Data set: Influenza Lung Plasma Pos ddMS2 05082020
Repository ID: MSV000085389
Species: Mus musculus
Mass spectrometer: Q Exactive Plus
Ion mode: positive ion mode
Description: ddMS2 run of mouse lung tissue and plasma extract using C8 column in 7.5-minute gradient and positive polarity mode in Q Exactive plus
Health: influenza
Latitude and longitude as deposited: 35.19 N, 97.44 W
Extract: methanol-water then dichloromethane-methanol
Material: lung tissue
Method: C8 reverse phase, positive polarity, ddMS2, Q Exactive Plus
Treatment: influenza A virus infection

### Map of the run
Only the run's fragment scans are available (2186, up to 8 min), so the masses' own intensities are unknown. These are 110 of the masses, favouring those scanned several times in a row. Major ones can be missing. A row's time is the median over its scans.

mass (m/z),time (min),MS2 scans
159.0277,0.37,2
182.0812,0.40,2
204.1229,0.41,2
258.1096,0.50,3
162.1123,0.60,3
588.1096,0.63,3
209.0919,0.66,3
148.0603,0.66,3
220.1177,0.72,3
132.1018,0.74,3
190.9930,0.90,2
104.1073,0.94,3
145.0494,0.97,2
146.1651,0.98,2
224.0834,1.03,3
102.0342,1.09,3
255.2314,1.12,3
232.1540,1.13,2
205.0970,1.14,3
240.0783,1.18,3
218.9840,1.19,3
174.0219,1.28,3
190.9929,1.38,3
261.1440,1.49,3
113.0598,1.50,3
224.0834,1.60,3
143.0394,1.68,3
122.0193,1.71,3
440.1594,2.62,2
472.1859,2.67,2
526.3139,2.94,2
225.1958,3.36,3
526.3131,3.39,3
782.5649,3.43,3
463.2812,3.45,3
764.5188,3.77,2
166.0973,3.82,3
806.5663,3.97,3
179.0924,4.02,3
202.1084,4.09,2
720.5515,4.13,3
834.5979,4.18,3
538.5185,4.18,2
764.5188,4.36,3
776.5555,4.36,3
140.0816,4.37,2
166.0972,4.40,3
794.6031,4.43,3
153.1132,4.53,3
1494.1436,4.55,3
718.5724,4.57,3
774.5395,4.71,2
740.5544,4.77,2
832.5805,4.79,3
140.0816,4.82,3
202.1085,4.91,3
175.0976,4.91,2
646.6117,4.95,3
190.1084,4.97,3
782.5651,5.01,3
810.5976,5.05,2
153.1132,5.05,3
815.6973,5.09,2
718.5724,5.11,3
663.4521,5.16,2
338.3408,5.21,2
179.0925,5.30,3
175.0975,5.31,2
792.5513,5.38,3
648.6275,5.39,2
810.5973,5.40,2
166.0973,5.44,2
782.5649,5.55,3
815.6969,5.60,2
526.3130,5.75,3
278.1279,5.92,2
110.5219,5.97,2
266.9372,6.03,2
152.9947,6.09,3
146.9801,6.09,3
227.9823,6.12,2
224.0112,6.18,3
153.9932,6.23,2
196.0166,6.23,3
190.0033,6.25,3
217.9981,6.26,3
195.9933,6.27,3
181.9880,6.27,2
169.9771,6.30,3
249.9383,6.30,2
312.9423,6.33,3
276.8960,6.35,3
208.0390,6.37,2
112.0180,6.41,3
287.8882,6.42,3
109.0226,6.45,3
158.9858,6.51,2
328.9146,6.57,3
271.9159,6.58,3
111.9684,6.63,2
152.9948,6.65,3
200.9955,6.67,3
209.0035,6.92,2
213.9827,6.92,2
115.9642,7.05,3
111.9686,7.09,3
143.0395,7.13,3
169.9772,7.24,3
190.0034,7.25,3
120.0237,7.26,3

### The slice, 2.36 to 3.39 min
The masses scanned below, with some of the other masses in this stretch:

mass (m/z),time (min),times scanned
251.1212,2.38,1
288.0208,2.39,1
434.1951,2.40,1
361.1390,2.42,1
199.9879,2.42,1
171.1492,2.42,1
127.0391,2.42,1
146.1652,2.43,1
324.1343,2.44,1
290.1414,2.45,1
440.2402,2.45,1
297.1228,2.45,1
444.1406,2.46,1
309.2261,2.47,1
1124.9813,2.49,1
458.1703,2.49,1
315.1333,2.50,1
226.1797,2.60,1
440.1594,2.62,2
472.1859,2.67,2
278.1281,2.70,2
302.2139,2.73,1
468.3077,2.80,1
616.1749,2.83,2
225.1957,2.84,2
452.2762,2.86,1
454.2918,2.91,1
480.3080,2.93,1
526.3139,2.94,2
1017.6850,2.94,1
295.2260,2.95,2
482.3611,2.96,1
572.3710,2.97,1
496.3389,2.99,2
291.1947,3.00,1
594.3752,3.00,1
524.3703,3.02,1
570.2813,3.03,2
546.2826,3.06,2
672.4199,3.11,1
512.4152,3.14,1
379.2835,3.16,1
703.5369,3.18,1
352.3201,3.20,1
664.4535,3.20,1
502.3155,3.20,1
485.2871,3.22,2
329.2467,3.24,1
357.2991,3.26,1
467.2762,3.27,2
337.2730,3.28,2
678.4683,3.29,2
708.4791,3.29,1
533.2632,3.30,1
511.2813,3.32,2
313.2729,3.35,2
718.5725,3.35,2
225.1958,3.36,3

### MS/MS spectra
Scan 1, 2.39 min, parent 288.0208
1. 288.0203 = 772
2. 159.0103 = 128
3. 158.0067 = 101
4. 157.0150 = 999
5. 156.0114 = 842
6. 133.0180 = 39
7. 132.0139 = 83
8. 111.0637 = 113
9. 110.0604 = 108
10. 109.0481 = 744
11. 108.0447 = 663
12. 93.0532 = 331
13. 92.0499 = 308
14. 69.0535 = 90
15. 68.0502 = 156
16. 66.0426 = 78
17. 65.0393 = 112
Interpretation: Ion formula C10H11ClN3O3S+; adduct and structure open.
Annotated peaks:
- m/z 65.0393 C5H5+
- m/z 68.0502 C4H6N+
- m/z 92.0499 C6H6N+
- m/z 108.0447 C6H6NO+
- m/z 110.0604 C6H8NO+
- m/z 156.0114 C6H6NO2S+
- m/z 159.0103 C4H5N3O2S+•
- m/z 288.0203 C10H11ClN3O3S+ (precursor)

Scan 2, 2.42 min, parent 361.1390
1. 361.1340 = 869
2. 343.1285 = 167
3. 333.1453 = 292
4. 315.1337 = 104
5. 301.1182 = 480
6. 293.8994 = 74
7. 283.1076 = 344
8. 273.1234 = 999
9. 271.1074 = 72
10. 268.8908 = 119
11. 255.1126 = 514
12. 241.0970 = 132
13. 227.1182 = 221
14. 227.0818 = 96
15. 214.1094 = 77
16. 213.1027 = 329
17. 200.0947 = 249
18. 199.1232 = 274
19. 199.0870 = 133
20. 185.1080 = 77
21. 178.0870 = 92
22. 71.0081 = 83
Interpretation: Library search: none. No formula scored well. Precursor loses CO to 333.1453, C6H10O5 to 199.0870.

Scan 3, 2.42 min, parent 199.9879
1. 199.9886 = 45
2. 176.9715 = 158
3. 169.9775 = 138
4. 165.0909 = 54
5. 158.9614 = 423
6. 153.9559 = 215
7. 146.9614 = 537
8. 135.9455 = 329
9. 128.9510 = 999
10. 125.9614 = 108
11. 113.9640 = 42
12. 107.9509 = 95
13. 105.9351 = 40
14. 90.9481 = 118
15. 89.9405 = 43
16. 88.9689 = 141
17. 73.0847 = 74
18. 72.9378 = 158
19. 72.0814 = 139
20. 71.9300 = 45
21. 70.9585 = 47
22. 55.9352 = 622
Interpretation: Reads as inorganic or metal-containing ion.

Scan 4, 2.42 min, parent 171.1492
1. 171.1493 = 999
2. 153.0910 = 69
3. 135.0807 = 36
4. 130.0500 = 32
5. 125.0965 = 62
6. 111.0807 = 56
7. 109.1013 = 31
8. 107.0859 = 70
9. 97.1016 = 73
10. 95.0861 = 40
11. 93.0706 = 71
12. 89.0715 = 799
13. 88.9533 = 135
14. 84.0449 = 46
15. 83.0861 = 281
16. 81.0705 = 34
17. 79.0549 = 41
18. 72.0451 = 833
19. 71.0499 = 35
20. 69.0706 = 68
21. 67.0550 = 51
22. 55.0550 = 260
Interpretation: C9H19N2O+; most likely C9H18N2O as [M+H]+. No structure assigned.
Annotated peaks:
- m/z 55.0550 C4H7+
- m/z 67.0550 C5H7+
- m/z 69.0706 C5H9+
- m/z 71.0499 C4H7O+
- m/z 72.0451 C3H6NO+ (C6H13N lost)
- m/z 79.0549 C6H7+
- m/z 81.0705 C6H9+ (C3H10N2O lost)
- m/z 83.0861 C6H11+ (C3H8N2O lost)
- m/z 84.0449 C4H6NO+ (C5H13N lost)
- m/z 89.0715 C3H9N2O+ (C6H10 lost)
- m/z 93.0706 C7H9+
- m/z 95.0861 C7H11+ (C2H8N2O lost)
- m/z 97.1016 C7H13+ (C2H6N2O lost)
- m/z 107.0859 C8H11+
- m/z 111.0807 C7H11O+ (C2H8N2 lost)
- m/z 125.0965 C8H13O+ (CH6N2 lost)
- m/z 171.1493 C9H19N2O+ (precursor)
Ranked candidates for C9H18N2O [M+H]+:
- 3-Cyclohexyl-1,1-dimethylurea, CN(C)C(=O)NC1CCCCC1 (39%)
- something else (61%)

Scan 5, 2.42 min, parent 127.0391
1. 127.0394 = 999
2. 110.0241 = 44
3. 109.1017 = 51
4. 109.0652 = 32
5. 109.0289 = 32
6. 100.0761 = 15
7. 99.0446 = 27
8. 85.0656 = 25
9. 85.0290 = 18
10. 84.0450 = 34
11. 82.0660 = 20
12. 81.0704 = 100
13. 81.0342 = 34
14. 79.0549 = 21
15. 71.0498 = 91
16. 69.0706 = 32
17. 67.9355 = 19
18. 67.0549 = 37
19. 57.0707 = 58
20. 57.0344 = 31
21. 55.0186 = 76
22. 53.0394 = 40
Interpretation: Ion formula C6H7O3+; adduct and structure open.

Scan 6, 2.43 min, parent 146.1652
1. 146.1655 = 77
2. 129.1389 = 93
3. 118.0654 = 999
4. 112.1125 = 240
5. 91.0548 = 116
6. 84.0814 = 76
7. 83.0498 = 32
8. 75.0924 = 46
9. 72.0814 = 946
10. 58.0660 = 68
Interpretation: C7H19N3, seen as [M+H]+; assigned to spermidine, NCCCCNCCCN. Some main peaks are unassigned, so the spectrum may be mixed.

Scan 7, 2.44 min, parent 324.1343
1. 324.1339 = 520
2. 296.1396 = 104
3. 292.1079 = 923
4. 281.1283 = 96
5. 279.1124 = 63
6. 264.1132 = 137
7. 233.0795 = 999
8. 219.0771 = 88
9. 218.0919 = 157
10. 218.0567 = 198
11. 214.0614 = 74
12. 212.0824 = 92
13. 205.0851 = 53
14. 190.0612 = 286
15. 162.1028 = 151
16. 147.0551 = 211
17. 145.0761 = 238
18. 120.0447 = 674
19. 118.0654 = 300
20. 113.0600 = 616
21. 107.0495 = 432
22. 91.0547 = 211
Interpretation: Best ion formula, uncertain: C18H18N3O3+. A better scan would help confirm this.
Annotated peaks:
- m/z 91.0547 C7H7+
- m/z 107.0495 C7H7O+
- m/z 113.0600 C6H9O2+
- m/z 118.0654 C8H8N+
- m/z 120.0447 C7H6NO+
- m/z 145.0761 C9H9N2+
- m/z 147.0551 C8H7N2O+
- m/z 162.1028 C9H12N3+
- m/z 190.0612 C9H8N3O2+
- m/z 212.0824 C12H10N3O+
- m/z 214.0614 C11H8N3O2+
- m/z 218.0567 C10H8N3O3+
- m/z 219.0771 C11H11N2O3+
- m/z 233.0795 C11H11N3O3+•
- m/z 264.1132 C16H14N3O+ (C2H4O2 lost)
- m/z 296.1396 C17H18N3O2+ (CO lost)
- m/z 324.1339 C18H18N3O3+ (precursor)

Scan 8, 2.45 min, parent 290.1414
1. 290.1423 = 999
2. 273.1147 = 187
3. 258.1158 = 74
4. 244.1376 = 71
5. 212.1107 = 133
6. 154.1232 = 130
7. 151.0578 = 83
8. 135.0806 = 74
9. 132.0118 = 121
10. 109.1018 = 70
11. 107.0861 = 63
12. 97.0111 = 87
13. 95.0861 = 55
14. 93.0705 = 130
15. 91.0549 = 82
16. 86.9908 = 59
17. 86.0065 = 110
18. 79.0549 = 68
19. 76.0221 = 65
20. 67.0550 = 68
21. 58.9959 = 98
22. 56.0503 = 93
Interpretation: C13H24NO4S+; most likely C13H23NO4S as [M+H]+. No structure assigned. Class: Carboxylic acids and derivatives.
Annotated peaks:
- m/z 56.0503 C3H6N+
- m/z 58.9959 C2H3S+
- m/z 67.0550 C5H7+
- m/z 76.0221 C2H6NS+
- m/z 79.0549 C6H7+
- m/z 86.0065 C3H4NS+
- m/z 86.9908 C3H3OS+
- m/z 91.0549 C7H7+
- m/z 93.0705 C7H9+
- m/z 95.0861 C7H11+
- m/z 97.0111 C5H5S+
- m/z 107.0861 C8H11+
- m/z 109.1018 C8H13+
- m/z 132.0118 C4H6NO2S+
- m/z 135.0806 C9H11O+
- m/z 151.0578 C9H11S+
- m/z 154.1232 C9H16NO+
- m/z 212.1107 C11H18NOS+ (C2H6O3 lost)
- m/z 244.1376 C12H22NO2S+ (CH2O2 lost)
- m/z 258.1158 C12H20NO3S+ (CH4O lost)
- m/z 290.1423 C13H24NO4S+ (precursor)
Ranked candidates for C13H23NO4S [M+H]+:
- COC(=O)CCCCCCCC1NC(C(=O)O)CS1 (in silico) (19%)
- something else (81%)

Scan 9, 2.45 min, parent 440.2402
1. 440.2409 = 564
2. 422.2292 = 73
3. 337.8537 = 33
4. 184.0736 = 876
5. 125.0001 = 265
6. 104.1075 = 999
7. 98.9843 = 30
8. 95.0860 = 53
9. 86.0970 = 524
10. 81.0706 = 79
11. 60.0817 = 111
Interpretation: Tentatively the lipid PC 11:0 (C19H38NO8P, [M+H]+).
Annotated peaks:
- m/z 60.0817 C3H10N+
- m/z 81.0706 C6H9+
- m/z 86.0970 C5H12N+
- m/z 95.0860 C7H11+
- m/z 104.1075 C5H14NO+
- m/z 125.0001 C2H6O4P+
- m/z 184.0736 C5H15NO4P+
- m/z 440.2409 C19H39NO8P+ (precursor)

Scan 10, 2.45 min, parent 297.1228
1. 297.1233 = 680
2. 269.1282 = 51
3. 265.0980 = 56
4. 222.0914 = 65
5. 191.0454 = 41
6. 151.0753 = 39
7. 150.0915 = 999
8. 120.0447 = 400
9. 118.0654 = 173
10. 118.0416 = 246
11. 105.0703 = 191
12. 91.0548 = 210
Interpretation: C17H17N2O3+; most likely C17H16N2O3 as [M+H]+. No structure assigned.
Annotated peaks:
- m/z 91.0548 C7H7+
- m/z 105.0703 C8H9+
- m/z 118.0416 C8H6O+•
- m/z 118.0654 C8H8N+
- m/z 120.0447 C7H6NO+
- m/z 150.0915 C9H12NO+
- m/z 191.0454 C9H7N2O3+
- m/z 222.0914 C15H12NO+ (C2H5NO2 lost)
- m/z 265.0980 C16H13N2O2+ (CH4O lost)
- m/z 297.1233 C17H17N2O3+ (precursor)

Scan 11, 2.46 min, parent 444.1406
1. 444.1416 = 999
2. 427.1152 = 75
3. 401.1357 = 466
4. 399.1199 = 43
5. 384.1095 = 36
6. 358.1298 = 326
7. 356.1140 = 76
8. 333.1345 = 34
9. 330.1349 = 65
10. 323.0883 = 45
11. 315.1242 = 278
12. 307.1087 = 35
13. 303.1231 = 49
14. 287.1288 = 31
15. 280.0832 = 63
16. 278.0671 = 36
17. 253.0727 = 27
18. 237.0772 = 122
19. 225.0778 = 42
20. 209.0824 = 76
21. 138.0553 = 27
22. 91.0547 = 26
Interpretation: Reads as metal adduct ion.

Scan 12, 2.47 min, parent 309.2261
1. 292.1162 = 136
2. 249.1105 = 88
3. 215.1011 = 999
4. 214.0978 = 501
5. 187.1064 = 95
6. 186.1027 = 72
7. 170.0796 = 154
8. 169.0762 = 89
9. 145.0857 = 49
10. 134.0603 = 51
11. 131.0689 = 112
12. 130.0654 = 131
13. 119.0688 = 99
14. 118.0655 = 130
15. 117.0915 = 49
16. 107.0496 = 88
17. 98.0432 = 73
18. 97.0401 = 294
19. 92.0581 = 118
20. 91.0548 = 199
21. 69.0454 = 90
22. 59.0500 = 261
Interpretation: Best ion formula, uncertain: C15H33O6+.

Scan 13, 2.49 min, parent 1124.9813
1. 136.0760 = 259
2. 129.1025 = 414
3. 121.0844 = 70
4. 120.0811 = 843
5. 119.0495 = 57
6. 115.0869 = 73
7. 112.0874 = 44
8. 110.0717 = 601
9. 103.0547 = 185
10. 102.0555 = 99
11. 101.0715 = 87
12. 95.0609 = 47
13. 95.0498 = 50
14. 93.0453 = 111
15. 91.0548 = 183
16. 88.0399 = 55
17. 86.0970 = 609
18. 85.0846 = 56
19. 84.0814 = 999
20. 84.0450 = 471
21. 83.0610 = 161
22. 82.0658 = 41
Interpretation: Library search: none. No formula scored well. By mass alone: 120.0811 C8H10N+, 115.0869 C5H11N2O+, 110.0717 C5H8N3+, 103.0547 C8H7+, 102.0555 C4H8NO2+, 101.0715 C4H9N2O+, 93.0453 C5H5N2+, 91.0548 C7H7+, 88.0399 C3H6NO2+, 86.0970 C5H12N+, 84.0814 C5H10N+, 84.0450 C4H6NO+, 83.0610 C4H7N2+. Commonly read as 120.0811 (phenylalanine immonium), 110.0717 (histidine immonium), 91.0548 (benzyl or tropylium), though other structures fit.

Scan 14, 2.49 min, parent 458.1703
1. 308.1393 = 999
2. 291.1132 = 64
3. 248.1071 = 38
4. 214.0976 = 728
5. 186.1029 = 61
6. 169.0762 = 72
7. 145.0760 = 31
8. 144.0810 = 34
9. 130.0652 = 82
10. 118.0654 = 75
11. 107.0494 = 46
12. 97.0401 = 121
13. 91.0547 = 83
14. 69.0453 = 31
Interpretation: Best ion formula, uncertain: C26H24N3O5+.
Annotated peaks:
- m/z 91.0547 C7H7+
- m/z 97.0401 C4H5N2O+
- m/z 107.0494 C7H7O+
- m/z 118.0654 C8H8N+
- m/z 130.0652 C9H8N+
- m/z 169.0762 C11H9N2+
- m/z 186.1029 C11H12N3+
- m/z 214.0976 C12H12N3O+
- m/z 291.1132 C18H15N2O2+
- m/z 308.1393 C18H18N3O2+

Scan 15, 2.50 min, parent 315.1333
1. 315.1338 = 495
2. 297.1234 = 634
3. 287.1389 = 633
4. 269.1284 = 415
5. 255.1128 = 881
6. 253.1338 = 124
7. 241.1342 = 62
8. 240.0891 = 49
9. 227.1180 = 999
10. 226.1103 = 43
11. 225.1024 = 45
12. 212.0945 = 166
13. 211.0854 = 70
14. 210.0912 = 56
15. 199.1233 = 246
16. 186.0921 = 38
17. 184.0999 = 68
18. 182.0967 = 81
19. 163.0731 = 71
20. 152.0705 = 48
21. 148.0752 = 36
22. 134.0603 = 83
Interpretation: [M+H]+ of C17H18N2O4; a weak lead is C=CC1=C(C)C(=O)NC1=Cc1[nH]c(C=O)c(CCC(=O)O)c1C or something close to it. Class: Tetrapyrroles and derivatives.
Annotated peaks:
- m/z 134.0603 C8H8NO+
- m/z 152.0705 C8H10NO2+
- m/z 182.0967 C13H12N+
- m/z 199.1233 C13H15N2+
- m/z 210.0912 C14H12NO+
- m/z 212.0945 C13H12N2O+•
- m/z 225.1024 C14H13N2O+ (C3H6O3 lost)
- m/z 227.1180 C14H15N2O+ (C3H4O3 lost)
- m/z 241.1342 C15H17N2O+ (C2H2O3 lost)
- m/z 253.1338 C16H17N2O+ (CH2O3 lost)
- m/z 255.1128 C15H15N2O2+ (C2H4O2 lost)
- m/z 269.1284 C16H17N2O2+ (CH2O2 lost)
- m/z 287.1389 C16H19N2O3+ (CO lost)
- m/z 297.1234 C17H17N2O3+ (H2O lost)
- m/z 315.1338 C17H19N2O4+ (precursor)
Ranked candidates for C17H18N2O4 [M+H]+:
- C=CC1=C(C)C(=O)NC1=Cc1[nH]c(C=O)c(CCC(=O)O)c1C (41%)
- C=CC1=C(C)C(=Cc2[nH]c(C=O)c(CCC(=O)O)c2C)NC1=O (23%)
- something else (36%)

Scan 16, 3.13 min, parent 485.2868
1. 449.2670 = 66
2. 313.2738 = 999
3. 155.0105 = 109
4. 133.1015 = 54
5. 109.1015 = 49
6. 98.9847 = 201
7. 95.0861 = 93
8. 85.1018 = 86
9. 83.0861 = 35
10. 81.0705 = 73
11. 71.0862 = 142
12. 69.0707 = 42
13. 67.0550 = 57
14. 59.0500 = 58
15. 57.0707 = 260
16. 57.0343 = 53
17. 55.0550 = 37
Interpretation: Tentatively the lipid LPG 16:0 (C22H45O9P, [M+H]+).
Annotated peaks:
- m/z 57.0343 C3H5O+
- m/z 57.0707 C4H9+
- m/z 59.0500 C3H7O+
- m/z 67.0550 C5H7+
- m/z 69.0707 C5H9+
- m/z 71.0862 C5H11+
- m/z 81.0705 C6H9+
- m/z 85.1018 C6H13+
- m/z 95.0861 C7H11+
- m/z 98.9847 H4O4P+
- m/z 109.1015 C8H13+
- m/z 133.1015 C10H13+
- m/z 155.0105 C3H8O5P+
- m/z 313.2738 C19H37O3+
- m/z 449.2670 C22H42O7P+ (2 H2O lost)

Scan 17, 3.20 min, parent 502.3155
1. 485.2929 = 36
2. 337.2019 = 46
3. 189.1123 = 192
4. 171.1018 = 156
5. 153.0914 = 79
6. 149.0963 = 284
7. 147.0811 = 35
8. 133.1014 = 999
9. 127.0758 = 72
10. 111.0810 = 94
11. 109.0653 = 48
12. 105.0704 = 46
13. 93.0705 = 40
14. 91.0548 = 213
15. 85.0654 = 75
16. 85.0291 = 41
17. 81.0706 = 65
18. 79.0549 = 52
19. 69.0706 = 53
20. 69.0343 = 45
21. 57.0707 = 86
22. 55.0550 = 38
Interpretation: Appears at about the same time as scan 16, and together they fit one molecule, C22H45O9P, as [M+H]+ there and [M+NH4]+ here. Without that clue: [M+NH4]+ of C29H40O6; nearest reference CCCc1ccc(C2OC(C(O)CO)C3OC(c4ccc(CCC)cc4)OC(CCC)C3O2)cc1, or a close isomer. (Benzene and substituted derivatives).
Annotated peaks:
- m/z 79.0549 C6H7+
- m/z 85.0654 C5H9O+
- m/z 91.0548 C7H7+
- m/z 105.0704 C8H9+
- m/z 109.0653 C7H9O+
- m/z 133.1014 C10H13+
- m/z 147.0811 C10H11O+
- m/z 149.0963 C10H13O+
- m/z 153.0914 C9H13O2+
- m/z 171.1018 C9H15O3+
- m/z 189.1123 C9H17O4+
- m/z 485.2929 C29H41O6+ (NH3 lost)

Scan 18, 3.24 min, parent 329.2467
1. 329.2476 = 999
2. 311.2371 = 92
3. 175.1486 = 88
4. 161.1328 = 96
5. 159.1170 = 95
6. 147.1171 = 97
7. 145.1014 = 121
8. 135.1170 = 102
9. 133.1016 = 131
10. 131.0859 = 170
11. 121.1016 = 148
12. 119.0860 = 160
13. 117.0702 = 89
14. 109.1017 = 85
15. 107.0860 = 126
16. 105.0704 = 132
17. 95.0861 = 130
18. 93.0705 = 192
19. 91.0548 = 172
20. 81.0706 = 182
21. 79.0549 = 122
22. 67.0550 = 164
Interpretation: Ion formula C22H33O2+; adduct and structure open. Class: Fatty Acyls.
Annotated peaks:
- m/z 67.0550 C5H7+
- m/z 79.0549 C6H7+
- m/z 81.0706 C6H9+
- m/z 91.0548 C7H7+
- m/z 93.0705 C7H9+
- m/z 95.0861 C7H11+
- m/z 105.0704 C8H9+
- m/z 107.0860 C8H11+
- m/z 109.1017 C8H13+
- m/z 117.0702 C9H9+
- m/z 119.0860 C9H11+
- m/z 121.1016 C9H13+
- m/z 131.0859 C10H11+
- m/z 133.1016 C10H13+
- m/z 135.1170 C10H15+
- m/z 145.1014 C11H13+
- m/z 147.1171 C11H15+
- m/z 159.1170 C12H15+
- m/z 161.1328 C12H17+
- m/z 175.1486 C13H19+
- m/z 311.2371 C22H31O+ (H2O lost)
- m/z 329.2476 C22H33O2+ (precursor)

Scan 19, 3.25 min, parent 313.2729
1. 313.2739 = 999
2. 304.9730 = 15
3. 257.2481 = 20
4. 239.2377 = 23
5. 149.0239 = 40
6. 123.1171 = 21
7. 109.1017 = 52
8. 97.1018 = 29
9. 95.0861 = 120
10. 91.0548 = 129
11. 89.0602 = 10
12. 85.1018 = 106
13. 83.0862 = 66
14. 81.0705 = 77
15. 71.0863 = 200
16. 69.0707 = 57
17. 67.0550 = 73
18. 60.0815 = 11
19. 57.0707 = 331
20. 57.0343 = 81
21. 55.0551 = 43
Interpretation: Ion formula C19H37O3+; adduct and structure open. Class: Glycerolipids.
Annotated peaks:
- m/z 55.0551 C4H7+
- m/z 57.0343 C3H5O+
- m/z 57.0707 C4H9+
- m/z 67.0550 C5H7+
- m/z 69.0707 C5H9+
- m/z 71.0863 C5H11+
- m/z 81.0705 C6H9+
- m/z 83.0862 C6H11+
- m/z 85.1018 C6H13+
- m/z 91.0548 C7H7+
- m/z 95.0861 C7H11+
- m/z 97.1018 C7H13+
- m/z 109.1017 C8H13+
- m/z 123.1171 C9H15+
- m/z 239.2377 C16H31O+ (C3H6O2 lost)
- m/z 257.2481 C16H33O2+ (C3H4O lost)
- m/z 313.2739 C19H37O3+ (precursor)

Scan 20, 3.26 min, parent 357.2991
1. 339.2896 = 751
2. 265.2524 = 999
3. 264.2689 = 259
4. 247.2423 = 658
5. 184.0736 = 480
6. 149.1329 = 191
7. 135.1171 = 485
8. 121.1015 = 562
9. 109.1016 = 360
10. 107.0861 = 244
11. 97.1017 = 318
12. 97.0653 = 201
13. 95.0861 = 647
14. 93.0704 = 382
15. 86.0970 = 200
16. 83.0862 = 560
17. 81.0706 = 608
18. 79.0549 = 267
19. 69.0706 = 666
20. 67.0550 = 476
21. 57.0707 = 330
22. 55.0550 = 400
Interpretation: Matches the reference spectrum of MG 18:1: C21H40O4, ion [M+H]+. Belongs to monoacylglycerol.
Annotated peaks:
- m/z 55.0550 C4H7+
- m/z 57.0707 C4H9+
- m/z 67.0550 C5H7+
- m/z 69.0706 C5H9+
- m/z 79.0549 C6H7+
- m/z 81.0706 C6H9+
- m/z 83.0862 C6H11+
- m/z 93.0704 C7H9+
- m/z 95.0861 C7H11+
- m/z 97.0653 C6H9O+
- m/z 97.1017 C7H13+
- m/z 107.0861 C8H11+
- m/z 109.1016 C8H13+
- m/z 121.1015 C9H13+
- m/z 135.1171 C10H15+
- m/z 149.1329 C11H17+
- m/z 247.2423 C18H31+
- m/z 339.2896 C21H39O3+ (H2O lost)

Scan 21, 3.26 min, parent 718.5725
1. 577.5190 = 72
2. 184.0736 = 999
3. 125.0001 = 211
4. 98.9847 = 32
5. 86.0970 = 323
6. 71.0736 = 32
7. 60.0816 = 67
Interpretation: ether phosphatidylcholine; PC O-32:1; C40H80NO7P; [M+H]+. Sum composition; the individual chains are not resolved.
Annotated peaks:
- m/z 60.0816 C3H10N+
- m/z 86.0970 C5H12N+
- m/z 125.0001 C2H6O4P+
- m/z 184.0736 C5H15NO4P+
- m/z 577.5190 C37H69O4+

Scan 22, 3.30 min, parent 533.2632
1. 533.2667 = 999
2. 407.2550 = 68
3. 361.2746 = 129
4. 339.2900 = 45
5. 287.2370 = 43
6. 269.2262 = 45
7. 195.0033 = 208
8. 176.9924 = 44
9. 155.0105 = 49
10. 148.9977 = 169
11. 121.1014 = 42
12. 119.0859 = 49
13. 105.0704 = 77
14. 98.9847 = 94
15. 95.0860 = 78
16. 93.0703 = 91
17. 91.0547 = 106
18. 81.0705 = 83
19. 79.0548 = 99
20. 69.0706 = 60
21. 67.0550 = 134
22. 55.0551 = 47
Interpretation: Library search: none. Ranked ion formulas (unconfirmed): C27H43NaO7P+ 0.08. By mass alone: 121.1014 C9H13+, 119.0859 C9H11+, 105.0704 C8H9+, 95.0860 C7H11+, 93.0703 C7H9+, 91.0547 C7H7+, 81.0705 C6H9+, 79.0548 C6H7+, 69.0706 C5H9+, 67.0550 C5H7+, 55.0551 C4H7+. Commonly read as 91.0547 (benzyl or tropylium), though other structures fit.

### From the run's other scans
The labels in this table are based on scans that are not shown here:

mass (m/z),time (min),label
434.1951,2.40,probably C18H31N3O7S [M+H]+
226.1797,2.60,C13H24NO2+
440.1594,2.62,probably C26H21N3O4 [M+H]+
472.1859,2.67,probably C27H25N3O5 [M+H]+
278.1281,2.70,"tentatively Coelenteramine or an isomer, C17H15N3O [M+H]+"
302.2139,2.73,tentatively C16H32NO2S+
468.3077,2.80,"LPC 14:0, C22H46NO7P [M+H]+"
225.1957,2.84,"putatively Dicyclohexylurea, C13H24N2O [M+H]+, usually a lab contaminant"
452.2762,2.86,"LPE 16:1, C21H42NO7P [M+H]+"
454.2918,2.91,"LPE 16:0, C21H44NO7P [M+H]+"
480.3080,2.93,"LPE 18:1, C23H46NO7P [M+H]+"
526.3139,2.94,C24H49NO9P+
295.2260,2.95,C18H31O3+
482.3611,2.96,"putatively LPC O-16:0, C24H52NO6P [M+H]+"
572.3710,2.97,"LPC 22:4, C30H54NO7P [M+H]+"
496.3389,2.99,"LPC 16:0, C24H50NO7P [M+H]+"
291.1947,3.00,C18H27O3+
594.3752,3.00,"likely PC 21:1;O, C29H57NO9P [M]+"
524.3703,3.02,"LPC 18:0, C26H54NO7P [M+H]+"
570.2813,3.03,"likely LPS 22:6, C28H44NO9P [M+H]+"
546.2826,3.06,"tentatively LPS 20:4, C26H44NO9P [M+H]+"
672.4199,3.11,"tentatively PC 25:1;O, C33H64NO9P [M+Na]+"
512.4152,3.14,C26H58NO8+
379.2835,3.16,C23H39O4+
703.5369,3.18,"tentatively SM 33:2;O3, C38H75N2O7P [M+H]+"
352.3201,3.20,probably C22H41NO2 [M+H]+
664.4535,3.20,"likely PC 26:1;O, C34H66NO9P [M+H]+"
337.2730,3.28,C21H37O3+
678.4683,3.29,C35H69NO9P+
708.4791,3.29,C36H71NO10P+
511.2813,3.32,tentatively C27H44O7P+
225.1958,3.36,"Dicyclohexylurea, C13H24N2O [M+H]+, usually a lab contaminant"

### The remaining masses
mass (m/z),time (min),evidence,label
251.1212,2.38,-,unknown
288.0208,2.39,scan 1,C10H11ClN3O3S+
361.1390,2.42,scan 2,unknown
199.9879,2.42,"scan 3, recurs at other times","probably an inorganic or metal-containing ion (perhaps background, or a peak's tail)"
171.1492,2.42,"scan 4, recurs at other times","probably C9H18N2O [M+H]+ (perhaps background, or a peak's tail)"
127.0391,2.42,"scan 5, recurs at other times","probably C6H7O3+ (perhaps background, or a peak's tail)"
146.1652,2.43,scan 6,"likely spermidine, C7H19N3 [M+H]+ (the spectrum may be mixed)"
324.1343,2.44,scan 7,tentatively C18H18N3O3+
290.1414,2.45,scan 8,probably C13H23NO4S [M+H]+
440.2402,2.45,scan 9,"tentatively PC 11:0, C19H38NO8P [M+H]+"
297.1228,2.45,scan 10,probably C17H16N2O3 [M+H]+
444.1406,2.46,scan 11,probably a metal adduct ion
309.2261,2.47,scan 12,tentatively C15H33O6+
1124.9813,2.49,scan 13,unknown
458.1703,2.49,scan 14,tentatively C26H24N3O5+
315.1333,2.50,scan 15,"tentatively C=CC1=C(C)C(=O)NC1=Cc1[nH]c(C=O)c(CCC(=O)O)c1C or an isomer, C17H18N2O4 [M+H]+"
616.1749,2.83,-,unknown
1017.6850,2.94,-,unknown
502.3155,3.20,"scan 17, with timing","tentatively CCCc1ccc(C2OC(C(O)CO)C3OC(c4ccc(CCC)cc4)OC(CCC)C3O2)cc1 or an isomer, C29H40O6 [M+NH4]+, though it may just be [M+NH4]+ of the molecule that gives 485.2871 (tentatively LPG 16:0)"
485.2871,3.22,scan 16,"tentatively LPG 16:0, C22H45O9P [M+H]+"
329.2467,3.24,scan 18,C22H33O2+
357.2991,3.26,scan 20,"putatively MG 18:1, C21H40O4 [M+H]+"
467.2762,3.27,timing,probably [M+H-H2O]+ of the molecule that gives 485.2871 (tentatively LPG 16:0)
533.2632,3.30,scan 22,unknown
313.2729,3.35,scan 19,C19H37O3+
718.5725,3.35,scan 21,"PC O-32:1, C40H80NO7P [M+H]+"

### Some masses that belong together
- At 3.22 min, 2 masses probably come from one molecule, tentatively LPG 16:0 (C22H45O9P): 485.2871 [M+H]+ and 467.2762 [M+H-H2O]+.